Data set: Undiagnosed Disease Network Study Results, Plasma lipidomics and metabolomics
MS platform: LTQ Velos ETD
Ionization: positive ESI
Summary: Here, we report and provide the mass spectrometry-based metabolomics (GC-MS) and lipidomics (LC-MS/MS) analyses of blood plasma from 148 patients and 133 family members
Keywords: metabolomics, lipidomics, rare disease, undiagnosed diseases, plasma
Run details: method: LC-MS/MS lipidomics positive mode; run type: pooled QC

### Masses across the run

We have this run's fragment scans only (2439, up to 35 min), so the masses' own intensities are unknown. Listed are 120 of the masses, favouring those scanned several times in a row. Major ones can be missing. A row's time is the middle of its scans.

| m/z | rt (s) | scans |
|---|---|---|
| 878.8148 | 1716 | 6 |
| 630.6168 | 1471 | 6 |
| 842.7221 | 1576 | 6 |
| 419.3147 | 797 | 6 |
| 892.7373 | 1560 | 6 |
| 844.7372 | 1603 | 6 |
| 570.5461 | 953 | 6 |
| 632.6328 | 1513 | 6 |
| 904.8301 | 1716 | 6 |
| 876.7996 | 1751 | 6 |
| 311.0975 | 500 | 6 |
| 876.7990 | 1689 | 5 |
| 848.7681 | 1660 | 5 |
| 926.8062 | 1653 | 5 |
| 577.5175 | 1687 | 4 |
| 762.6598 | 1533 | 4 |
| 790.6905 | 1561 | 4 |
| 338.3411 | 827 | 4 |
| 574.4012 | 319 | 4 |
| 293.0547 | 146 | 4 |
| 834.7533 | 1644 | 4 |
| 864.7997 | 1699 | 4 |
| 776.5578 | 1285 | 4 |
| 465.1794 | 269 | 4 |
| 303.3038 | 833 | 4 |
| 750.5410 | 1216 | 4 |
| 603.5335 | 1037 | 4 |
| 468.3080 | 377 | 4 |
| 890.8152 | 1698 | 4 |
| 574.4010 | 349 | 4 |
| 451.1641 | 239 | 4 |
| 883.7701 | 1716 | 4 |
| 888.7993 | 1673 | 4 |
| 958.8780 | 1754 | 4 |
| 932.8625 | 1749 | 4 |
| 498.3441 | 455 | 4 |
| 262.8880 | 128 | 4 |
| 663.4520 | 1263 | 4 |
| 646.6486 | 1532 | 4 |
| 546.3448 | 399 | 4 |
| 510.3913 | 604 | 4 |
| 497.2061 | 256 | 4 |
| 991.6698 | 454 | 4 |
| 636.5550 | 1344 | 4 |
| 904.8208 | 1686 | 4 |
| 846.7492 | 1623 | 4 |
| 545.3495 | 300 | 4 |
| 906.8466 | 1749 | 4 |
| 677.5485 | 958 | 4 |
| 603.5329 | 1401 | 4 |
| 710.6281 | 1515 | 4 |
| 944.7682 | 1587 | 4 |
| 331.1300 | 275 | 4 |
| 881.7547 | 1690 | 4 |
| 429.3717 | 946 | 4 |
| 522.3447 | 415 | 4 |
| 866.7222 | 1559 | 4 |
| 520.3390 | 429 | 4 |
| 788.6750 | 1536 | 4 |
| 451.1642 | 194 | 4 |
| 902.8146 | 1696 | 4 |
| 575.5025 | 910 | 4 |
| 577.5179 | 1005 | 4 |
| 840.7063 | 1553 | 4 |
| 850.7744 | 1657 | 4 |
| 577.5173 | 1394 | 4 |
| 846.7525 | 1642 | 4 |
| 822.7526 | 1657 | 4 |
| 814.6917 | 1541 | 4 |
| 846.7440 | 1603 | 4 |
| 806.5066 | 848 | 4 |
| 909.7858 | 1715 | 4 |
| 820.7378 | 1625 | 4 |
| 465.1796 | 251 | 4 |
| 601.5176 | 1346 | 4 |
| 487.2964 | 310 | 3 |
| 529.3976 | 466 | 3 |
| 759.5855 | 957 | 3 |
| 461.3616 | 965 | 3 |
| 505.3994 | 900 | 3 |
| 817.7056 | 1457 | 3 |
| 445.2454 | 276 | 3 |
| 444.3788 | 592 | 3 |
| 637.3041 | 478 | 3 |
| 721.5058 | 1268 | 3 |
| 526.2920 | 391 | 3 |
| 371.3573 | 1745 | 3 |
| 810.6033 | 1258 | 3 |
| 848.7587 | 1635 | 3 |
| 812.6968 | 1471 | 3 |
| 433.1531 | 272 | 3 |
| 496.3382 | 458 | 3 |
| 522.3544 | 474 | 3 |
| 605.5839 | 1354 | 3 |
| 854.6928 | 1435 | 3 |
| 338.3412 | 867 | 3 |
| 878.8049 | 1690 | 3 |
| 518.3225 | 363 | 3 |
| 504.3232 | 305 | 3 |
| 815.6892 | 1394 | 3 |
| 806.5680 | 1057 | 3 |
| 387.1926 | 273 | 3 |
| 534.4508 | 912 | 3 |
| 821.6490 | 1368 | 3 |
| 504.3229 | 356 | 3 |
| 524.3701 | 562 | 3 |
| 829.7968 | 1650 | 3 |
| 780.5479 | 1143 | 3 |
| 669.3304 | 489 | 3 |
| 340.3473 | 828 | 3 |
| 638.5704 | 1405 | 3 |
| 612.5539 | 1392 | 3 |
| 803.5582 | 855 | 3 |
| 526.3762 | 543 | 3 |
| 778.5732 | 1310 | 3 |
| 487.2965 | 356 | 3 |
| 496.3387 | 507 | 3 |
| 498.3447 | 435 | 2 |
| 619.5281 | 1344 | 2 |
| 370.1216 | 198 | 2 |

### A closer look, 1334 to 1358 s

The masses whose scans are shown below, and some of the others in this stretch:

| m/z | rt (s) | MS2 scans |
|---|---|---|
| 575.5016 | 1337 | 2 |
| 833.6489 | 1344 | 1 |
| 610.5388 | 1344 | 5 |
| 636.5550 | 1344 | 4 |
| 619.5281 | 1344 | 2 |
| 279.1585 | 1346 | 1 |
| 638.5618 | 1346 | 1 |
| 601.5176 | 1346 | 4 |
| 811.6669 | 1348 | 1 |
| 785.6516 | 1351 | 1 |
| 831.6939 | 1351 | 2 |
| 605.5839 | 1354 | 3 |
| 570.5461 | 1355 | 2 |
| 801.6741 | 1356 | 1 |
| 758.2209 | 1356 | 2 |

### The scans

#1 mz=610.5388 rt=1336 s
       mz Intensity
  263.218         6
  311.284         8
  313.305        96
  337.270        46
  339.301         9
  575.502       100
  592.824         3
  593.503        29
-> Ion formula probably C37H72NO5+.

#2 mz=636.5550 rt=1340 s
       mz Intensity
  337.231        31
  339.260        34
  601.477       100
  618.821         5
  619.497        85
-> Ion formula probably C39H74NO5+. This scan alone may not settle the call. Some main peaks are unassigned, so the spectrum may be mixed.

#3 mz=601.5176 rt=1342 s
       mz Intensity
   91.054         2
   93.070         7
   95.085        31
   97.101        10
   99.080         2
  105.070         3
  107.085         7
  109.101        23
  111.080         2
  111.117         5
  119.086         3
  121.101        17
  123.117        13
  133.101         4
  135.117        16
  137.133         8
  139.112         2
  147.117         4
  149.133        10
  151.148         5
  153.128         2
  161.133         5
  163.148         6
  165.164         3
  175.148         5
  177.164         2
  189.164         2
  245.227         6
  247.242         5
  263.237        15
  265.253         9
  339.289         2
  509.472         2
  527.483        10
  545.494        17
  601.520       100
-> Ion formula probably C39H69O4+. Confidence 0.85.
Annotated peaks: 91.054 C7H7+; 93.070 C7H9+; 95.085 C7H11+; 97.101 C7H13+; 99.080 C6H11O+; 105.070 C8H9+; 107.085 C8H11+; 109.101 C8H13+; 111.080 C7H11O+; 111.117 C8H15+; 119.086 C9H11+; 121.101 C9H13+; 123.117 C9H15+; 133.101 C10H13+; 135.117 C10H15+; 137.133 C10H17+; 139.112 C9H15O+; 147.117 C11H15+; 149.133 C11H17+; 151.148 C11H19+; 153.128 C10H17O+; 161.133 C12H17+; 163.148 C12H19+; 165.164 C12H21+; 175.148 C13H19+; 177.164 C13H21+; 189.164 C14H21+; 245.227 C18H29+; 247.242 C18H31+; 263.237 C18H31O+; 265.253 C18H33O+; 339.289 C21H39O3+; 509.472 C36H61O+ (loss of C3H8O3); 527.483 C36H63O2+ (loss of C3H6O2); 545.494 C36H65O3+ (loss of C3H4O); 601.520 precursor

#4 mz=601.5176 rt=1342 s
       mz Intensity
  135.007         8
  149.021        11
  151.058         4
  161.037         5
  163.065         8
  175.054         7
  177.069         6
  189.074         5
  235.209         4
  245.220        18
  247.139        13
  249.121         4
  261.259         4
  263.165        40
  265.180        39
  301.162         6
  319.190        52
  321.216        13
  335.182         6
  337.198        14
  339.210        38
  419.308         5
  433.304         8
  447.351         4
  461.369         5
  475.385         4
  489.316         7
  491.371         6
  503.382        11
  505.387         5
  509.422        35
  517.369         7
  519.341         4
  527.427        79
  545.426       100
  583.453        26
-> Ion formula probably C39H69O4+. This scan alone may not settle the call. Some main peaks are unassigned, so the spectrum may be mixed.

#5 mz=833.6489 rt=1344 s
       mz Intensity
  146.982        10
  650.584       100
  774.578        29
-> Likely the lipid SM 42:3;O2 (C47H91N2O6P, [M+Na]+). Confidence 0.82.
Annotated peaks: 146.982 C2H5NaO4P+; 774.578 C44H82NNaO6P+ (loss of C3H9N)

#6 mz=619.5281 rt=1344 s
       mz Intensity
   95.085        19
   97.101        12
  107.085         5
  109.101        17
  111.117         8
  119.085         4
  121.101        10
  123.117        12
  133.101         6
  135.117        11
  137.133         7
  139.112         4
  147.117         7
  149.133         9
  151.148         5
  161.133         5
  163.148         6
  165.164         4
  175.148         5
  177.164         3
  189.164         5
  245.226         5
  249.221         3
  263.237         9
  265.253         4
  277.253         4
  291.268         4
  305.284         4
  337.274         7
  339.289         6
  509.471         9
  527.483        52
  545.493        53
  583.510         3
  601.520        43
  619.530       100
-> Likely formula C39H70O5 ([M+H]+, ion C39H71O5+). Confidence 0.85.
Annotated peaks: 95.085 C7H11+; 97.101 C7H13+; 107.085 C8H11+; 109.101 C8H13+; 111.117 C8H15+; 119.085 C9H11+; 121.101 C9H13+; 123.117 C9H15+; 133.101 C10H13+; 135.117 C10H15+; 137.133 C10H17+; 139.112 C9H15O+; 147.117 C11H15+; 149.133 C11H17+; 151.148 C11H19+; 161.133 C12H17+; 163.148 C12H19+; 165.164 C12H21+; 175.148 C13H19+; 177.164 C13H21+; 189.164 C14H21+; 245.226 C18H29+; 249.221 C17H29O+; 263.237 C18H31O+; 265.253 C18H33O+; 277.253 C19H33O+; 291.268 C20H35O+; 305.284 C21H37O+; 337.274 C21H37O3+; 339.289 C21H39O3+; 509.471 C36H61O+; 527.483 C36H63O2+ (loss of C3H8O3); 545.493 C36H65O3+ (loss of C3H6O2); 583.510 C39H67O3+ (loss of 2 H2O); 601.520 C39H69O4+ (loss of H2O); 619.530 precursor

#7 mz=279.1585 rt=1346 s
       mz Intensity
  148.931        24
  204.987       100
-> The ion is C16H23O4+. This scan alone may not settle the call. Some main peaks are unassigned, so the spectrum may be mixed.

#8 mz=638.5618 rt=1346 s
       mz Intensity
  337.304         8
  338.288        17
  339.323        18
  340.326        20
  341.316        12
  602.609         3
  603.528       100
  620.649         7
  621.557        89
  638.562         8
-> Ion formula probably C39H74NO5+. What was isolated is the M+2 isotope of that ion.

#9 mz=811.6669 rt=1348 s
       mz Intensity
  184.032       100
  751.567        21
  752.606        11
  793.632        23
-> Elutes with scan 5, and the two masses fit one molecule, C47H91N2O6P, as [M+Na]+ there and [M+H]+ here. Tentatively the lipid SM 42:3;O2 (C47H91N2O6P, [M+H]+). Confidence 0.53.
Annotated peaks: 752.606 C45H85O6P+•; 793.632 C47H88NO6P+•

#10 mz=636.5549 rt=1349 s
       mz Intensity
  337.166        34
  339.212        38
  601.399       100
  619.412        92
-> Elutes with scan 6, and together they fit one molecule, C39H70O5, as [M+H]+ there and [M+NH4]+ here. That would make the ion C39H74NO5+.

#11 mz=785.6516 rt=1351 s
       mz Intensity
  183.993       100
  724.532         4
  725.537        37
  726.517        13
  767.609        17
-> Ion formula probably C45H90N2O6P+. Confidence 0.73.
Annotated peaks: 183.993 C7H5O4P+•

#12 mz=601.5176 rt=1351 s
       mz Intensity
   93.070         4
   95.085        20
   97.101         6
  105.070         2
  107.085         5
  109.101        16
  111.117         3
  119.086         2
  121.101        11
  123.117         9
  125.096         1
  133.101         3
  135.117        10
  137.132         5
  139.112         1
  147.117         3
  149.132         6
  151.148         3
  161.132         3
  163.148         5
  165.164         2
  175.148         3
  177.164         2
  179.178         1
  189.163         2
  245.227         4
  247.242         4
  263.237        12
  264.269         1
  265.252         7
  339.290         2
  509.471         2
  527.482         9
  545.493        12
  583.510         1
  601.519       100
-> Comes out with scan 6, and the two masses fit one molecule, C39H70O5, as [M+H]+ there and [M+H-H2O]+ here. That would make the ion C39H69O4+.
Annotated peaks: 93.070 C7H9+; 95.085 C7H11+; 97.101 C7H13+; 105.070 C8H9+; 107.085 C8H11+; 109.101 C8H13+; 111.117 C8H15+; 119.086 C9H11+; 121.101 C9H13+; 123.117 C9H15+; 125.096 C8H13O+; 133.101 C10H13+; 135.117 C10H15+; 137.132 C10H17+; 139.112 C9H15O+; 147.117 C11H15+; 149.132 C11H17+; 151.148 C11H19+; 161.132 C12H17+; 163.148 C12H19+; 165.164 C12H21+; 175.148 C13H19+; 177.164 C13H21+; 189.163 C14H21+; 245.227 C18H29+; 247.242 C18H31+; 263.237 C18H31O+; 265.252 C18H33O+; 339.290 C21H39O3+; 509.471 C36H61O+ (loss of C3H8O3); 527.482 C36H63O2+ (loss of C3H6O2); 545.493 C36H65O3+ (loss of C3H4O); 583.510 C39H67O3+ (loss of H2O); 601.519 precursor

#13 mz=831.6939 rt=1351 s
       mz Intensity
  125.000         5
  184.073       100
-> Likely formula C47H95N2O7P ([M+H]+, ion C47H96N2O7P+). Confidence 0.84.
Annotated peaks: 125.000 C2H6O4P+; 184.073 C5H15NO4P+

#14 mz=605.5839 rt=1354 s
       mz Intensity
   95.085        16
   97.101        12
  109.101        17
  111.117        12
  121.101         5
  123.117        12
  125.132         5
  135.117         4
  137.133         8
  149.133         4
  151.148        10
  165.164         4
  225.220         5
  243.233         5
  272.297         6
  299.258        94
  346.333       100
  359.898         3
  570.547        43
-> Precursor loses H2O + NH3 to 570.547. Low-mass fragments fit 151.148 C11H19+, 137.133 C10H17+, 123.117 C9H15+, 121.101 C9H13+, 111.117 C8H15+, 109.101 C8H13+, 97.101 C7H13+, 95.085 C7H11+.

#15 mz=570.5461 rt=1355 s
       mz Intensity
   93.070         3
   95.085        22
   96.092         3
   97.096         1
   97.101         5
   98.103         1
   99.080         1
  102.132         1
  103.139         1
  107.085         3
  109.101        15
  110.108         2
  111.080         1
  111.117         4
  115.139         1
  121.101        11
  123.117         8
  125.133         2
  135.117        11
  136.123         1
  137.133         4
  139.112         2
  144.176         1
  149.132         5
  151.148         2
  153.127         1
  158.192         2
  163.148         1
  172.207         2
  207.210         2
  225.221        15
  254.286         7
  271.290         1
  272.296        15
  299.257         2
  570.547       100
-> Ion formula probably C35H72NO4+. This scan alone may not settle the call. Confidence 0.64.
Annotated peaks: 93.070 C7H9+; 95.085 C7H11+; 97.101 C7H13+; 99.080 C6H11O+; 107.085 C8H11+; 109.101 C8H13+; 111.080 C7H11O+; 111.117 C8H15+; 121.101 C9H13+; 123.117 C9H15+; 125.133 C9H17+; 135.117 C10H15+; 137.133 C10H17+; 139.112 C9H15O+; 149.132 C11H17+; 151.148 C11H19+; 153.127 C10H17O+; 163.148 C12H19+; 207.210 C15H27+; 225.221 C15H29O+; 570.547 precursor

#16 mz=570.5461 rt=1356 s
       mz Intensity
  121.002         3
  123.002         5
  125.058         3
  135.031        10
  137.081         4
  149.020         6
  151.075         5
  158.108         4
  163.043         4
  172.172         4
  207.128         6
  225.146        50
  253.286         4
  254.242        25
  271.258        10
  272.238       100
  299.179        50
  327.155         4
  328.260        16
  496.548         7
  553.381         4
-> Ion formula probably C35H72NO4+. This scan alone may not settle the call.

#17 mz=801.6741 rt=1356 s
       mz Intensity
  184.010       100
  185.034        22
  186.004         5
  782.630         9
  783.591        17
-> Ion formula probably C46H92N2O6P+. What was isolated is the M+2 isotope of that ion.

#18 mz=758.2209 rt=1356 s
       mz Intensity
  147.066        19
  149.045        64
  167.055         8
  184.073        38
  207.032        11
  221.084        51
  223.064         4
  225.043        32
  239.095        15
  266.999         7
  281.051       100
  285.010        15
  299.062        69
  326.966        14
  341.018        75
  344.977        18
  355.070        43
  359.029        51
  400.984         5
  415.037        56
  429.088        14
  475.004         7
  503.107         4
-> Low-mass fragments fit 149.045 C5H9O5+, 147.066 C6H11O4+.

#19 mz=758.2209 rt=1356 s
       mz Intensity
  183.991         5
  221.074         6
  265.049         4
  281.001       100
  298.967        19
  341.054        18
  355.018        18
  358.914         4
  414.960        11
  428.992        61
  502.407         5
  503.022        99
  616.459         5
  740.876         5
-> Reads as siloxane background ion. This scan alone may not settle the call. Confidence 0.93.

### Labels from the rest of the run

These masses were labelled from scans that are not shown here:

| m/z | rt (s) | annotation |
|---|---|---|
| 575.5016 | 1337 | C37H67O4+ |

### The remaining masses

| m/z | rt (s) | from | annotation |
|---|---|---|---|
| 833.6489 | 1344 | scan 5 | likely SM 42:3;O2, C47H91N2O6P [M+Na]+ |
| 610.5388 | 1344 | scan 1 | tentatively C37H72NO5+ |
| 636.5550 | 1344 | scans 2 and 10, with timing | probably [M+NH4]+ of the molecule that gives 619.5281 (C39H70O5) |
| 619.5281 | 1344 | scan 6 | probably C39H70O5 [M+H]+ |
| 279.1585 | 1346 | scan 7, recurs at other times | probably C16H23O4+ (the spectrum may be mixed) (perhaps background, or a peak's tail) |
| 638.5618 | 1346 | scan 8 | perhaps an isotope peak of C39H74NO5+ |
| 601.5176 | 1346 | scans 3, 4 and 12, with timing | probably [M+H-H2O]+ of the molecule that gives 619.5281 (C39H70O5) |
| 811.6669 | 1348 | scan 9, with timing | probably [M+H]+ of the molecule that gives 833.6489 (likely SM 42:3;O2) |
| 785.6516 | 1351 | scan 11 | tentatively C45H90N2O6P+ |
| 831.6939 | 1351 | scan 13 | probably C47H95N2O7P [M+H]+ |
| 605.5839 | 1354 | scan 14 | no label |
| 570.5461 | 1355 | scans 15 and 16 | tentatively C35H72NO4+ |
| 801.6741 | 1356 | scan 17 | perhaps an isotope peak of C46H92N2O6P+ |
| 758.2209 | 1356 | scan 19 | probably a siloxane background ion |

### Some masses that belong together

- At 1344 s, 2 masses probably come from one molecule, likely SM 42:3;O2 (C47H91N2O6P): 833.6489 [M+Na]+ and 811.6669 [M+H]+.
- At 1344 s, 3 masses probably come from one molecule, C39H70O5: 619.5281 [M+H]+, 636.5550 [M+NH4]+ and 601.5176 [M+H-H2O]+.